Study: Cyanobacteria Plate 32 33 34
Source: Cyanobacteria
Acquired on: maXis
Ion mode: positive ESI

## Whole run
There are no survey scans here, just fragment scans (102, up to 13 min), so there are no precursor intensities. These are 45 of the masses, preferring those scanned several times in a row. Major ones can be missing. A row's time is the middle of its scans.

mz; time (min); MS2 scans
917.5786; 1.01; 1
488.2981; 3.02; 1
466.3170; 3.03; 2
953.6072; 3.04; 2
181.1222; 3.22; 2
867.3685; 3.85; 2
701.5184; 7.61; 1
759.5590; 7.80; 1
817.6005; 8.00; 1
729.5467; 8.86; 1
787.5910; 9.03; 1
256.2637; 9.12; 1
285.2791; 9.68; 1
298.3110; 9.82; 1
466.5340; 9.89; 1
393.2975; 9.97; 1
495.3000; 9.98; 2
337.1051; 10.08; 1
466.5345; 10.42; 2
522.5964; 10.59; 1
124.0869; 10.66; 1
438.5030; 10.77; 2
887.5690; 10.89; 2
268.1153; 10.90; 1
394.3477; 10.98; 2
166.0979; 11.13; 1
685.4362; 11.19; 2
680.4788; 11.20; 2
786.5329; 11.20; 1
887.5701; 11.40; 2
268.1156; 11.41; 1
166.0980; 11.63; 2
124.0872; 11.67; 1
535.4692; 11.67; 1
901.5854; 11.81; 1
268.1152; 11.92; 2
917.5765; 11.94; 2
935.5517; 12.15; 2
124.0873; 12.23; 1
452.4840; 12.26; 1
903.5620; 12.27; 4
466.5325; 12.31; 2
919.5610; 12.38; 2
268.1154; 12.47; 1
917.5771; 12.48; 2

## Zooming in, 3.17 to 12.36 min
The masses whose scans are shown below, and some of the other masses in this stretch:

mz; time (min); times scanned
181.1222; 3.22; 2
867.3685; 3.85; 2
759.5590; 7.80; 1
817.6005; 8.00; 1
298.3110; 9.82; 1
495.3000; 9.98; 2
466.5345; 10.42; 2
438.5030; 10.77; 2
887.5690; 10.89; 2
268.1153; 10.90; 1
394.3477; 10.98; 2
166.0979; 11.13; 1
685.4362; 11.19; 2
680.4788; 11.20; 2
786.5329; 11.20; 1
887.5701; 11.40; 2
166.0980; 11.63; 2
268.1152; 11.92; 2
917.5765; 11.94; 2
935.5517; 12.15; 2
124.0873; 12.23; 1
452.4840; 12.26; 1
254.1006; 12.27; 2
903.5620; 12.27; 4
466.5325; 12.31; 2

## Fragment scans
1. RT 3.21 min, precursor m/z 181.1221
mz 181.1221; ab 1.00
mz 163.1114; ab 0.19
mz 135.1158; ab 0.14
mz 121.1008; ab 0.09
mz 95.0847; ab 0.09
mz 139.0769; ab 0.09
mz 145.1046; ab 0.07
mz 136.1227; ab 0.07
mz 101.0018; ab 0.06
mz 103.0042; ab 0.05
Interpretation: [M+H]+ of C11H16O2; best candidate, uncertain: Dihydroactinidiolide, CC1(C)CCCC2(C)OC(=O)C=C12. Class: Lactones.
Possible structures for C11H16O2 [M+H]+ (probability): Dihydroactinidiolide, CC1(C)CCCC2(C)OC(=O)C=C12 (51%); 6-methyl-3-methylidene-1-oxaspiro[4.5]decan-2-one, C=C1CC2(CCCCC2C)OC1=O (6%); C=C1C(=O)OC2(C)CCCCC12C (5%); other (38%)
Fragment ions: 181.1221 precursor; 163.1114 C11H15O+ (H2O lost); 135.1158 C10H15+ (CH2O2 lost); 121.1008 C9H13+ (C2H4O2 lost); 95.0847 C7H11+ (C4H6O2 lost)

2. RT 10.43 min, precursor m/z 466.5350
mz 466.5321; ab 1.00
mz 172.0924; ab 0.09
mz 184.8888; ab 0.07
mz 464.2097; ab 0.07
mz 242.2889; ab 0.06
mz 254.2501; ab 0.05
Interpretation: Best ion formula, uncertain: C32H68N+.

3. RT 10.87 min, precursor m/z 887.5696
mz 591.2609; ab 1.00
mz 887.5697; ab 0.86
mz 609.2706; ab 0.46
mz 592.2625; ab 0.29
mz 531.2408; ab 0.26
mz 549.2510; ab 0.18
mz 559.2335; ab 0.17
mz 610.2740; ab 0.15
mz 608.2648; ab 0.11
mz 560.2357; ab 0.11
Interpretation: Best ion formula, uncertain: C55H75N4O6+. Class: Tetrapyrroles and derivatives. This scan alone may not settle the call.
Possible structures for C55H74N4O6 [M+H]+ (probability): Bacteriochlorophyll B, CC=C1c2cc3[nH]c4c(c3C)C(=O)C(C(=O)OC)c4c3nc(cc4[nH]c(cc(n2)C1C)c(C(C)=O)c4C)C(C)C3CCC(=O)OCC=C(C)CCCC(C)CCCC(C)CCCC(C)C (17%); C=Cc1c2[nH]c(c1C)C=C1NC(=C3c4[nH]c(c(C)c4C(=O)C3C(=O)OC)C=c3[nH]c(c(C=O)c3CC)=C2)C(CCC(=O)OCC=C(C)CCCC(C)CCCC(C)CCCC(C)C)C1C (3%); other (80%)
Fragment ions: 887.5697 precursor; 609.2706 C35H37N4O6+; 608.2648 C35H36N4O6+•; 591.2609 C35H35N4O5+; 559.2335 C34H31N4O4+; 549.2510 C33H33N4O4+; 531.2408 C33H31N4O3+

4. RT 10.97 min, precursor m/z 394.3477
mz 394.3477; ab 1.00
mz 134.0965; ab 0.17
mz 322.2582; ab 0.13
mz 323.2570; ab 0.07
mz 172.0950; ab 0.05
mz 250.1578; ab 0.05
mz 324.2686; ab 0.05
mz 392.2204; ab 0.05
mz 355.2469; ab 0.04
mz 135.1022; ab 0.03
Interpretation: The ion is C28H44N+. This scan alone may not settle the call.

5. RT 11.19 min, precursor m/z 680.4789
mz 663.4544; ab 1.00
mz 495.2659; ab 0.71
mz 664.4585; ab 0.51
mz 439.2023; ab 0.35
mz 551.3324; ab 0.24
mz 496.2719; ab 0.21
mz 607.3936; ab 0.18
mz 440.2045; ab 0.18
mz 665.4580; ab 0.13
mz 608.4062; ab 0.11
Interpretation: Likely Tris(2,4-di-tert-butylphenyl)phosphate, CC(C)(C)c1ccc(OP(=O)(Oc2ccc(C(C)(C)C)cc2C(C)(C)C)Oc2ccc(C(C)(C)C)cc2C(C)(C)C)c(C(C)(C)C)c1 (C42H63O4P, [M+NH4]+). Class: Organic phosphoric acids and derivatives.
Possible structures for C42H63O4P [M+NH4]+ (probability): Tris(2,4-di-tert-butylphenyl)phosphate, CC(C)(C)c1ccc(OP(=O)(Oc2ccc(C(C)(C)C)cc2C(C)(C)C)Oc2ccc(C(C)(C)C)cc2C(C)(C)C)c(C(C)(C)C)c1 (83%); other (17%)
Fragment ions: 664.4585 C42H65O4P+•; 663.4544 C42H64O4P+ (NH3 lost); 607.3936 C38H56O4P+ (C4H11N lost); 495.2659 C30H40O4P+; 439.2023 C26H32O4P+

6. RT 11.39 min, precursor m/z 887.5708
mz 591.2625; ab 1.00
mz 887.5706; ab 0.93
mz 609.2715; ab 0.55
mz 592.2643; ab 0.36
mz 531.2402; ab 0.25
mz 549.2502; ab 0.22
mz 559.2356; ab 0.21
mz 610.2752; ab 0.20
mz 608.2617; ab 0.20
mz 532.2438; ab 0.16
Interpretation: Best ion formula, uncertain: C55H75N4O6+. Class: Tetrapyrroles and derivatives. This scan alone may not settle the call.
Possible structures for C55H74N4O6 [M+H]+ (probability): Bacteriochlorophyll B, CC=C1c2cc3[nH]c4c(c3C)C(=O)C(C(=O)OC)c4c3nc(cc4[nH]c(cc(n2)C1C)c(C(C)=O)c4C)C(C)C3CCC(=O)OCC=C(C)CCCC(C)CCCC(C)CCCC(C)C (13%); C=Cc1c(=CO)c2cc3nc(c4c5nc(cc6[nH]c(cc1[nH]2)c(C)c6CC)=C(C)C5=C(O)C4C(=O)OC)C(CCC(=O)OCC=C(C)CCCC(C)CCCC(C)CCCC(C)C)C3C (4%); C=Cc1c2[nH]c(c1C)C=C1NC(=C3c4[nH]c(c(C)c4C(=O)C3C(=O)OC)C=c3[nH]c(c(C=O)c3CC)=C2)C(CCC(=O)OCC=C(C)CCCC(C)CCCC(C)CCCC(C)C)C1C (3%); other (80%)
Fragment ions: 887.5706 precursor; 609.2715 C35H37N4O6+; 608.2617 C35H36N4O6+•; 591.2625 C35H35N4O5+; 559.2356 C34H31N4O4+; 549.2502 C33H33N4O4+; 532.2438 C30H34N3O6+; 531.2402 C33H31N4O3+

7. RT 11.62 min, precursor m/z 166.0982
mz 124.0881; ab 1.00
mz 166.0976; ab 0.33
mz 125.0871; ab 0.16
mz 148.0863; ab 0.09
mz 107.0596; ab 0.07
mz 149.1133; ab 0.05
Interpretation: Ion C8H12N3O+, likely [M+H]+ of C8H11N3O; structure open.

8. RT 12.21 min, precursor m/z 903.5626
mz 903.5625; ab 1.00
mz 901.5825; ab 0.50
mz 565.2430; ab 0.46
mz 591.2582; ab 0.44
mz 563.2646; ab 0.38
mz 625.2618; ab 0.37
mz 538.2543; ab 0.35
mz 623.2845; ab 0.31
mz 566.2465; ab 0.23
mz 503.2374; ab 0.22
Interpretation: Best ion formula, uncertain: C55H75N4O7+. This scan alone may not settle the call.
Possible structures for C55H74N4O7 [M+H]+ (probability): C=Cc1c(C)c2cc3nc(c4c5nc(cc6[nH]c(cc1[nH]2)c(C)c6CC)C(C)=C5C(=O)OC4(O)C(=O)OC)C(CCC(=O)OCC=C(C)CCCC(C)CCCC(C)CCCC(C)C)C3C (16%); other (84%)
Fragment ions: 903.5625 precursor; 625.2618 C35H37N4O7+; 623.2845 C36H39N4O6+; 591.2582 C35H35N4O5+; 565.2430 C33H33N4O5+; 563.2646 C34H35N4O4+; 538.2543 C29H36N3O7+

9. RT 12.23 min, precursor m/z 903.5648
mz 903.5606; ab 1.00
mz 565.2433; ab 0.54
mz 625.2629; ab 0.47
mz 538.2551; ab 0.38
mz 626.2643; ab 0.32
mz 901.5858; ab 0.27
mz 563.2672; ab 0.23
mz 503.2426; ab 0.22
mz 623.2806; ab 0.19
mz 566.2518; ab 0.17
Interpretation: Best ion formula, uncertain: C55H75N4O7+. This scan alone may not settle the call.
Possible structures for C55H74N4O7 [M+H]+ (probability): C=Cc1c(C)c2cc3nc(c4c5nc(cc6[nH]c(cc1[nH]2)c(C)c6CC)C(C)=C5C(=O)OC4(O)C(=O)OC)C(CCC(=O)OCC=C(C)CCCC(C)CCCC(C)CCCC(C)C)C3C (16%); other (84%)
Fragment ions: 903.5606 precursor; 625.2629 C35H37N4O7+; 566.2518 C35H36NO6+; 565.2433 C33H33N4O5+; 563.2672 C34H35N4O4+

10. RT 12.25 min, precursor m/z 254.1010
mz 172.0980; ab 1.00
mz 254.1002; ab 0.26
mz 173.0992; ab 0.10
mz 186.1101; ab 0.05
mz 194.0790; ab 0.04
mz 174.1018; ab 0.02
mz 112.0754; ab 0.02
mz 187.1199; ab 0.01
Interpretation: Best ion formula, uncertain: C10H17NNaO5+. This scan alone may not settle the call.

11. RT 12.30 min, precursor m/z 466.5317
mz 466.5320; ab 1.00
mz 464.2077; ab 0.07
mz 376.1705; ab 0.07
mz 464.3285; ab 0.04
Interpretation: Best ion formula, uncertain: C32H68N+. This scan alone may not settle the call.

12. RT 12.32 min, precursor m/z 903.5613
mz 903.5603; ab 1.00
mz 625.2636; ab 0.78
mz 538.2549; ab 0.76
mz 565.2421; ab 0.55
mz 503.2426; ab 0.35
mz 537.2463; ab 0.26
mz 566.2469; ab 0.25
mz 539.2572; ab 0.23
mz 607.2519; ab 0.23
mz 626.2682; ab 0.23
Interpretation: Ion C55H75N4O7+, likely [M+H]+ of C55H74N4O7; structure open.
Possible structures for C55H74N4O7 [M+H]+ (probability): C=Cc1c(C)c2cc3nc(c4c5nc(cc6[nH]c(cc1[nH]2)c(C)c6CC)C(C)=C5C(=O)OC4(O)C(=O)OC)C(CCC(=O)OCC=C(C)CCCC(C)CCCC(C)CCCC(C)C)C3C (53%); other (47%)
Fragment ions: 903.5603 precursor; 625.2636 C35H37N4O7+; 607.2519 C35H35N4O6+; 565.2421 C33H33N4O5+

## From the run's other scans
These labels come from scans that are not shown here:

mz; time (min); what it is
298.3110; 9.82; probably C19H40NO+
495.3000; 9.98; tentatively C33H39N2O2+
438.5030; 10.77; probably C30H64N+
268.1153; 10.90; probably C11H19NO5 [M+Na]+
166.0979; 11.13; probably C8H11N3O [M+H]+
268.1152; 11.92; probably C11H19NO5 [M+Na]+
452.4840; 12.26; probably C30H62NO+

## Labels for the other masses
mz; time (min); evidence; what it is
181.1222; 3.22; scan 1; tentatively Dihydroactinidiolide, C11H16O2 [M+H]+
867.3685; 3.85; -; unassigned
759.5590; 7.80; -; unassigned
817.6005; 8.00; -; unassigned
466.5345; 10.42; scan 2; tentatively C32H68N+
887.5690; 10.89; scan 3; tentatively C55H75N4O6+
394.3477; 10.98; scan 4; probably C28H44N+
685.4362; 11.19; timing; probably [M+Na]+ of the molecule that gives 680.4788 (likely Tris(2,4-di-tert-butylphenyl)phosphate), usually a lab contaminant
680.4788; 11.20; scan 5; likely Tris(2,4-di-tert-butylphenyl)phosphate, C42H63O4P [M+NH4]+, usually a lab contaminant
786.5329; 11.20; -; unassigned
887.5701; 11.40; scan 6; tentatively C55H75N4O6+
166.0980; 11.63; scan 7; probably C8H11N3O [M+H]+
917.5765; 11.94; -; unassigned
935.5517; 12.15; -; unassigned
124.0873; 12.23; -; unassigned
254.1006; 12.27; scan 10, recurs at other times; tentatively C10H17NNaO5+ (perhaps background, or a peak's tail)
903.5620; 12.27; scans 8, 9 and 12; probably C55H74N4O7 [M+H]+
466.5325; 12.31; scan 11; tentatively C32H68N+

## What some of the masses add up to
- At 11.20 min, 2 masses probably come from one molecule, likely Tris(2,4-di-tert-butylphenyl)phosphate (C42H63O4P), usually a lab contaminant: 680.4788 [M+NH4]+ and 685.4362 [M+Na]+.